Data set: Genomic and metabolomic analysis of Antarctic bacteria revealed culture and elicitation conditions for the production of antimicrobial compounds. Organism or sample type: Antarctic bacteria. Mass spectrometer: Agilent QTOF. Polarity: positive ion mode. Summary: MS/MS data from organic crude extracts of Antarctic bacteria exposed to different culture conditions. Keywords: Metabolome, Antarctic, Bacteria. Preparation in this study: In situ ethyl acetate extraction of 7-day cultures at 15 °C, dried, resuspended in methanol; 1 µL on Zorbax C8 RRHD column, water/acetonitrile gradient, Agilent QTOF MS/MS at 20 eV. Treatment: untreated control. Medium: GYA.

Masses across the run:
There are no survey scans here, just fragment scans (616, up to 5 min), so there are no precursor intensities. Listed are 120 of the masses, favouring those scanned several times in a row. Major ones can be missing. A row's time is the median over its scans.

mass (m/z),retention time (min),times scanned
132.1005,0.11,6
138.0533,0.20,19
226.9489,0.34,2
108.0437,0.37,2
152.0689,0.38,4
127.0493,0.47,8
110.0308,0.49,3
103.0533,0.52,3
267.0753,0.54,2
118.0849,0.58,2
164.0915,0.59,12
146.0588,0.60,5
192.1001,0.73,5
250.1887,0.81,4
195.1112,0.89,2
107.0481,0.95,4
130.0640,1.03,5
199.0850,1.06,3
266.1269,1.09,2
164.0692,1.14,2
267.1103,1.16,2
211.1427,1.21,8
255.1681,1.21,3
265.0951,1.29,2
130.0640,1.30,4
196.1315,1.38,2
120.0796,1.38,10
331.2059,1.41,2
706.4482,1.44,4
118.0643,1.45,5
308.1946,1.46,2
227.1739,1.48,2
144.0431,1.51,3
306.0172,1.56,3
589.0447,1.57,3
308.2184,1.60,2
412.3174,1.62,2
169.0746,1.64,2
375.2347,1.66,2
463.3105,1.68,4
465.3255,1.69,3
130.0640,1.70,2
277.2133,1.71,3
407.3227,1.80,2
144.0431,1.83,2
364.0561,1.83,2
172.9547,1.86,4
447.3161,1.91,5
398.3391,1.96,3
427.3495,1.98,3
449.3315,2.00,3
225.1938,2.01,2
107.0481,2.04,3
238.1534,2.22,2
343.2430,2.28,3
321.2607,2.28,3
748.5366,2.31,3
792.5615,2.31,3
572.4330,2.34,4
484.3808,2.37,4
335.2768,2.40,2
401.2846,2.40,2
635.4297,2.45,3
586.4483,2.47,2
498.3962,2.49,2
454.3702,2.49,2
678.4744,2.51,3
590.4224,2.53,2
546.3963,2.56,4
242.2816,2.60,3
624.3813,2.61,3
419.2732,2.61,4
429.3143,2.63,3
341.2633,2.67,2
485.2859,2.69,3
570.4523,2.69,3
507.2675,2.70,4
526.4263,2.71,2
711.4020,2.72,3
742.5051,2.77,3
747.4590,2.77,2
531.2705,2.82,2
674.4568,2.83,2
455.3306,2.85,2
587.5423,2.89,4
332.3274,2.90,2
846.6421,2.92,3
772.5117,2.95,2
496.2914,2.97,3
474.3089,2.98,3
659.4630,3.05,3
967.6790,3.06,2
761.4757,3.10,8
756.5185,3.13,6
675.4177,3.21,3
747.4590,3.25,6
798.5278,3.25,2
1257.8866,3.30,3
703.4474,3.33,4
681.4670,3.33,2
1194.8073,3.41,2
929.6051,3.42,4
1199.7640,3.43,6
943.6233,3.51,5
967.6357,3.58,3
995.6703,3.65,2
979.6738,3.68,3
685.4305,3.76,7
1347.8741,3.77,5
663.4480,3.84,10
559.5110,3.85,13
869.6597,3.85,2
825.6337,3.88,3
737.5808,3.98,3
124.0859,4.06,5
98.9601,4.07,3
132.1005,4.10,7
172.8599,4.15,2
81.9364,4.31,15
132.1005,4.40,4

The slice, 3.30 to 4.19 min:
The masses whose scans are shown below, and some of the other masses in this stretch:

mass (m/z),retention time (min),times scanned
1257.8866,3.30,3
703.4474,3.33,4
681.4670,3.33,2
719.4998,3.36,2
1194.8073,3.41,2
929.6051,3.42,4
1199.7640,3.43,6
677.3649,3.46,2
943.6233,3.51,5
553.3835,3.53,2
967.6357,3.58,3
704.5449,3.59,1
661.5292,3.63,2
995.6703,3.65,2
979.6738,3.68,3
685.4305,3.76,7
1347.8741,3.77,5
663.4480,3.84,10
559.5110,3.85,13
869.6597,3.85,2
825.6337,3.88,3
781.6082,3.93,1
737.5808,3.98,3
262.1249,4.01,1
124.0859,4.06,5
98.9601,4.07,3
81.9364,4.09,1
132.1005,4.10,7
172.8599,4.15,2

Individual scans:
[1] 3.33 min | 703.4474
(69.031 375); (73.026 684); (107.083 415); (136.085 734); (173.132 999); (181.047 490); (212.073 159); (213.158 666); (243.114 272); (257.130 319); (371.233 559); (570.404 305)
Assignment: Likely formula C42H64O7 ([M+Na]+, ion C42H64NaO7+). This scan alone may not settle the call.
Candidates for C42H64O7 [M+Na]+, with the chance of each: CCCCCCCCCCCCCCCCCC(=O)OCC(O)C1OC(c2ccc(C)c(C)c2)OC2COC(c3ccc(C)c(C)c3)OC21: 0.35 | not listed: 0.65
Assigned peaks: 173.132 = C13H17+ | 69.031 = C2H6NaO+

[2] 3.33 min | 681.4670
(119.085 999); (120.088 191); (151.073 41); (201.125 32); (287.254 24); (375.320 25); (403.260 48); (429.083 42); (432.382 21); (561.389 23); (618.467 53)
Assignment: Appears at about the same time as scan 1, and together they fit one molecule, C42H64O7, as [M+Na]+ there and [M+H]+ here. Going by this scan only: Tentative composition C35H70O10P+.
Assigned peaks: 403.260 = C21H40O5P+ | 119.085 = C9H11+

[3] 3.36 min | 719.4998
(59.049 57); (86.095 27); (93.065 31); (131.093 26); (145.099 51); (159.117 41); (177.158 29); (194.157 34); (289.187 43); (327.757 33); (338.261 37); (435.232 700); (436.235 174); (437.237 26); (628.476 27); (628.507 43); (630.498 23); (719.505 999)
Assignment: Small ions: 159.117 C12H15+, 59.049 C3H7O+. Formula: undetermined. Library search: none.

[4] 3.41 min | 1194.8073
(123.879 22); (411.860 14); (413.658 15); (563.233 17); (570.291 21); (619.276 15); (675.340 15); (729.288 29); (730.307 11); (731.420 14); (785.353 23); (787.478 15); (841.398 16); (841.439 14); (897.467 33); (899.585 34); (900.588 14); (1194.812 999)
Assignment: Tentative composition C73H112NO12+. Another ion of the same compound would help confirm this.
Assigned peaks: 1194.812 = C73H112NO12+ precursor | 899.585 = C52H83O12+ | 897.467 = C53H69O12+ | 787.478 = C48H67O9+ | 785.353 = C45H53O12+ | 729.288 = C41H45O12+ | 675.340 = C36H51O12+

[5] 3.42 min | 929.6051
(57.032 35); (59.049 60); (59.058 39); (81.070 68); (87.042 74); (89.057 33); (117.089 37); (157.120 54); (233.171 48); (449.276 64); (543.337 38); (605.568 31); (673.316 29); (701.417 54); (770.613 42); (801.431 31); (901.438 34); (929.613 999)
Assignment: Small ions: 87.042 C4H7O2+, 59.049 C3H7O+, 57.032 C3H5O+. Formula: undetermined. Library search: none.

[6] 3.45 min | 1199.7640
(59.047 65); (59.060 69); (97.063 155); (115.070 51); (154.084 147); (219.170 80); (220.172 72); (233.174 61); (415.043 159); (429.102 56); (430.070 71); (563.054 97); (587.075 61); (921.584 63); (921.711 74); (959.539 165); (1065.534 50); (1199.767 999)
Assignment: Tentative composition C73H108NaO12+. This scan alone may not settle the call.
Assigned peaks: 1199.767 = C73H108NaO12+ precursor | 233.174 = C12H25O4+ | 219.170 = C13H24NaO+ | 97.063 = C4H10NaO+

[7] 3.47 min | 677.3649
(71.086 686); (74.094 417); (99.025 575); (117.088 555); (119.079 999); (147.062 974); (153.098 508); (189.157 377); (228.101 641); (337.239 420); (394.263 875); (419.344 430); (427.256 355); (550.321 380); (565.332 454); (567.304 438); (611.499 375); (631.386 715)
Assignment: Tentative composition C41H49N4O5+. This scan alone may not settle the call.
Assigned peaks: 427.256 = C25H35N2O4+ | 419.344 = C29H43N2+ | 228.101 = C14H14NO2+ | 71.086 = C5H11+

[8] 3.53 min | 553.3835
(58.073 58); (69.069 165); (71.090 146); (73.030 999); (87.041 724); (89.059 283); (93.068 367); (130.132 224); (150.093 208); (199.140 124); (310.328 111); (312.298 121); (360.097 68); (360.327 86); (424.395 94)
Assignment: Tentative composition C33H54NaO5+. This scan alone may not settle the call. Much of the strong signal is not assigned to this ion.

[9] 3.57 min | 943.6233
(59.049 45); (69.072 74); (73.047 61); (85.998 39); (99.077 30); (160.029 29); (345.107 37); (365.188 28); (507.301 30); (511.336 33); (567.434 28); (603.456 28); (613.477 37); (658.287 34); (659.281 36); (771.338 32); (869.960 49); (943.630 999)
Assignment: Small ions: 59.049 C3H7O+. Formula: undetermined. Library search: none.

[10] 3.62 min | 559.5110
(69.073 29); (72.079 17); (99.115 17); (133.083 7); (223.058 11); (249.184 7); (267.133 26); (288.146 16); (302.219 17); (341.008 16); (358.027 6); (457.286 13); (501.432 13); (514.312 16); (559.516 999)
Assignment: The ion is C34H68N2NaO2+. Another ion of the same compound would help confirm this.

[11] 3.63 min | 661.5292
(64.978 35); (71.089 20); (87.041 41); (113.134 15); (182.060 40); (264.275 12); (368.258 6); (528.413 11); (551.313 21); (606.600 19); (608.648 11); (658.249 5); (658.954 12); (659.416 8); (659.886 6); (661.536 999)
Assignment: Tentative composition C39H74NaO6+. This scan alone may not settle the call.

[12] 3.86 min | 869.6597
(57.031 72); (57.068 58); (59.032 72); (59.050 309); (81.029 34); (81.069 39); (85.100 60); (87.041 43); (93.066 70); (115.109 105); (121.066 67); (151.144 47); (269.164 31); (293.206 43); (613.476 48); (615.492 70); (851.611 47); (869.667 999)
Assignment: Small ions: 85.100 C6H13+, 59.050 C3H7O+, 57.068 C4H9+. Formula: undetermined. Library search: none.

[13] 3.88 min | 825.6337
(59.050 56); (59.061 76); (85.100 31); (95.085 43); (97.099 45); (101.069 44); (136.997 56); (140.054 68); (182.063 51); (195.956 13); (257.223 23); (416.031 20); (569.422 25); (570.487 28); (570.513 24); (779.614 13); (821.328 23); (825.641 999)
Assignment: Small ions: 85.100 C6H13+, 59.061 C2H7N2+, 59.050 C3H7O+. Formula: undetermined. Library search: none.

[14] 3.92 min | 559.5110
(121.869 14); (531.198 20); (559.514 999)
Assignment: The ion is C34H68N2NaO2+. Another ion of the same compound would help confirm this.

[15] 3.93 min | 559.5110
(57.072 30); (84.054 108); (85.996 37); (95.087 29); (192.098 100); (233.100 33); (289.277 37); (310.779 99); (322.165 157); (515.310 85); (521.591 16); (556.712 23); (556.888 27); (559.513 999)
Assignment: The ion is C34H68N2NaO2+. Another ion of the same compound would help confirm this.

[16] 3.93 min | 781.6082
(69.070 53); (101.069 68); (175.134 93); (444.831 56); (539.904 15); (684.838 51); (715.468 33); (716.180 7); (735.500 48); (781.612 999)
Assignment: Small ions: 101.069 C4H9N2O+, 69.070 C5H9+. Formula: undetermined. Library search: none.

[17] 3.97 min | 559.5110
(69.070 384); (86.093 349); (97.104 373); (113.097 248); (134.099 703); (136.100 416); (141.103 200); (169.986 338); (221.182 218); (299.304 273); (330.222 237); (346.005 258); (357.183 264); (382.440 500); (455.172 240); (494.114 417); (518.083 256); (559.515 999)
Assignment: Tentative composition C34H68N2NaO2+. Another ion of the same compound would help confirm this.

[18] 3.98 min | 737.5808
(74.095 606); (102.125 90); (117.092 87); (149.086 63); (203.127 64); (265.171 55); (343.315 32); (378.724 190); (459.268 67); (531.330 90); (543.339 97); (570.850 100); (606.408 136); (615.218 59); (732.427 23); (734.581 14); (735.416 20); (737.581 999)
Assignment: Small ions: 117.092 C6H13O2+, 74.095 C4H12N+. Formula: undetermined. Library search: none.

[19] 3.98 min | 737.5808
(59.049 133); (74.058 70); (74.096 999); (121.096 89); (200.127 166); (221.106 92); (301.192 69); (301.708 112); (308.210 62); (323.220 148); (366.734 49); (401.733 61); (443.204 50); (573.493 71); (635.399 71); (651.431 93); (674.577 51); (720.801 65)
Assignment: Small ions: 74.096 C4H12N+, 59.049 C3H7O+. Formula: undetermined. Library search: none.

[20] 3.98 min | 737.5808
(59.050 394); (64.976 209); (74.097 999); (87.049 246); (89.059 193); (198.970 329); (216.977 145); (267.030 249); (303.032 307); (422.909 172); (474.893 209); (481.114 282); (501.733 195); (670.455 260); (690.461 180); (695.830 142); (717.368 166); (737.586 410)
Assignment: Small ions: 89.059 C4H9O2+, 74.097 C4H12N+, 59.050 C3H7O+. Often a marker: 89.059 (polyethylene glycol unit); isomers are possible. Formula: undetermined. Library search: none.

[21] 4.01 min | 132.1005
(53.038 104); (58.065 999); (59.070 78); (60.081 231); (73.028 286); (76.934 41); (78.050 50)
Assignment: Likely formula C6H13NO2 ([M+H]+, ion C6H14NO2+).
Candidates for C6H13NO2 [M+H]+, with the chance of each: Alanine betaine, CC(C(=O)[O-])[N+](C)(C)C: 0.11 | not listed: 0.89
Assigned peaks: 73.028 = C3H5O2+ (loss of C3H9N) | 60.081 = C3H10N+ (loss of C3H4O2) | 58.065 = C3H8N+ (loss of C3H6O2) | 53.038 = C4H5+

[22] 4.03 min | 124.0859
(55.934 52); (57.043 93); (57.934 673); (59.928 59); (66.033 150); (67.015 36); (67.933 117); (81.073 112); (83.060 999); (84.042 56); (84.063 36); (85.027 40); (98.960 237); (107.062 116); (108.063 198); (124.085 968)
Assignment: Tentative composition C6H10N3+.

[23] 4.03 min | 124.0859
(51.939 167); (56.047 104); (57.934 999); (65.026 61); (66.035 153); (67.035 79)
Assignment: The ion is C6H10N3+. This scan alone may not settle the call. Much of the strong signal is not assigned to this ion.

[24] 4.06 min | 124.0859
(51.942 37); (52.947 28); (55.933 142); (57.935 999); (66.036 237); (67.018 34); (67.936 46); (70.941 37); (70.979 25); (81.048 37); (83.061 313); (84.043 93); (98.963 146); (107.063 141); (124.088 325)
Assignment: Tentative composition C6H10N3+. This scan alone may not settle the call. Much of the strong signal is not assigned to this ion.

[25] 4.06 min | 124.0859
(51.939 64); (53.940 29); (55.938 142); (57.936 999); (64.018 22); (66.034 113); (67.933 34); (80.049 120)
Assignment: Tentative composition C6H10N3+. This scan alone may not settle the call. Much of the strong signal is not assigned to this ion.

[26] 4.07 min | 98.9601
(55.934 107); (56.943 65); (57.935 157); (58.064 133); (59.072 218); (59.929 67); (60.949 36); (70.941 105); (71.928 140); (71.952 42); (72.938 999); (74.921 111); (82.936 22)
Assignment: Likely inorganic or metal-containing ion.

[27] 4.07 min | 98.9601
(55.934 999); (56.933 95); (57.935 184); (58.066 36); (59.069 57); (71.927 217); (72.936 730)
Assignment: Likely inorganic or metal-containing ion.

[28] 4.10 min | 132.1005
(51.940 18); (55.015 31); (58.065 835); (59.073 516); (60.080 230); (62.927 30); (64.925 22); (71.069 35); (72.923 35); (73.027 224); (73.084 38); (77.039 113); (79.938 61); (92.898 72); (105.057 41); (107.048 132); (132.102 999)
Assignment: The ion is C6H14NO2+. This scan alone may not settle the call.
Candidates, with the chance of each: (2-hydroxy-3-oxopropyl)-trimethylazanium, C[N+](C)(C)CC(O)C=O as [M]+: 0.16 | Beta-alanine betaine, C[N+](C)(C)CCC(=O)[O-] as [M+H]+: 0.07 | not listed: 0.77
Assigned peaks: 132.102 = C6H14NO2+ precursor | 73.027 = C3H5O2+ (loss of C3H9N) | 58.065 = C3H8N+ (loss of C3H6O2)

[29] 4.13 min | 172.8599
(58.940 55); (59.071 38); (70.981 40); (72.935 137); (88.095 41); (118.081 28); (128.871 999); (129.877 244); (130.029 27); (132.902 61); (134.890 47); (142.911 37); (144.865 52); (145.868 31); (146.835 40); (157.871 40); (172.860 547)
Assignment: Likely inorganic or metal-containing ion.

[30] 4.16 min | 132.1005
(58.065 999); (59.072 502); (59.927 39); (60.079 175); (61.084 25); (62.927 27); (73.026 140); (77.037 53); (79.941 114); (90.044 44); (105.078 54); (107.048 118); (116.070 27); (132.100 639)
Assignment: Neutral losses: C3H9N to 73.026. Small ions: 60.079 C3H10N+, 58.065 C3H8N+. Tentative formulas, best first: C6H14NO2+, score 0.21. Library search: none.

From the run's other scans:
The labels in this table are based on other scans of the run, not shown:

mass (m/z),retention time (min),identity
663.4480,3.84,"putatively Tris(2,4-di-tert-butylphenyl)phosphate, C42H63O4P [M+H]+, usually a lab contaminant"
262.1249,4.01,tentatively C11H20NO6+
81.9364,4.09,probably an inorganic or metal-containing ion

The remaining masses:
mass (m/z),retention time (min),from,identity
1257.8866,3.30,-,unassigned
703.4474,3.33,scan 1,probably C42H64O7 [M+Na]+
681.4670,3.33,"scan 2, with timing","tentatively C35H70O10P+, though it may just be [M+H]+ of the molecule that gives 703.4474 (C42H64O7)"
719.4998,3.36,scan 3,unassigned
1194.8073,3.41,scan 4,tentatively C73H112NO12+
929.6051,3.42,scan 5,unassigned
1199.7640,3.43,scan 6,tentatively C73H108NaO12+
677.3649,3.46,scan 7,tentatively C41H49N4O5+
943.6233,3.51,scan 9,unassigned
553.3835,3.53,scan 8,tentatively C33H54NaO5+ (the spectrum may be mixed)
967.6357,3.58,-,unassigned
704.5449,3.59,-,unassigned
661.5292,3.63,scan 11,tentatively C39H74NaO6+
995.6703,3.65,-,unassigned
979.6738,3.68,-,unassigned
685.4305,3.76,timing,"probably [M+Na]+ of the molecule that gives 663.4480 (putatively Tris(2,4-di-tert-butylphenyl)phosphate), usually a lab contaminant"
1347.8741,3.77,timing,"probably [2M+Na]+ of the molecule that gives 663.4480 (putatively Tris(2,4-di-tert-butylphenyl)phosphate), usually a lab contaminant"
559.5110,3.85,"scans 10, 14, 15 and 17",probably C34H68N2NaO2+
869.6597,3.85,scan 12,unassigned
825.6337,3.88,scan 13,unassigned
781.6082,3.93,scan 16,unassigned
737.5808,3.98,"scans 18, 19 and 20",unassigned
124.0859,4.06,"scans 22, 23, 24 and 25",tentatively C6H10N3+
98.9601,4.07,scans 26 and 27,probably an inorganic or metal-containing ion
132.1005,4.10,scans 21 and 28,probably C6H13NO2 [M+H]+
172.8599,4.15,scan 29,probably an inorganic or metal-containing ion

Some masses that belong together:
- At 3.84 min, 3 masses probably come from one molecule, putatively Tris(2,4-di-tert-butylphenyl)phosphate (C42H63O4P), usually a lab contaminant: 663.4480 [M+H]+, 685.4305 [M+Na]+ and 1347.8741 [2M+Na]+.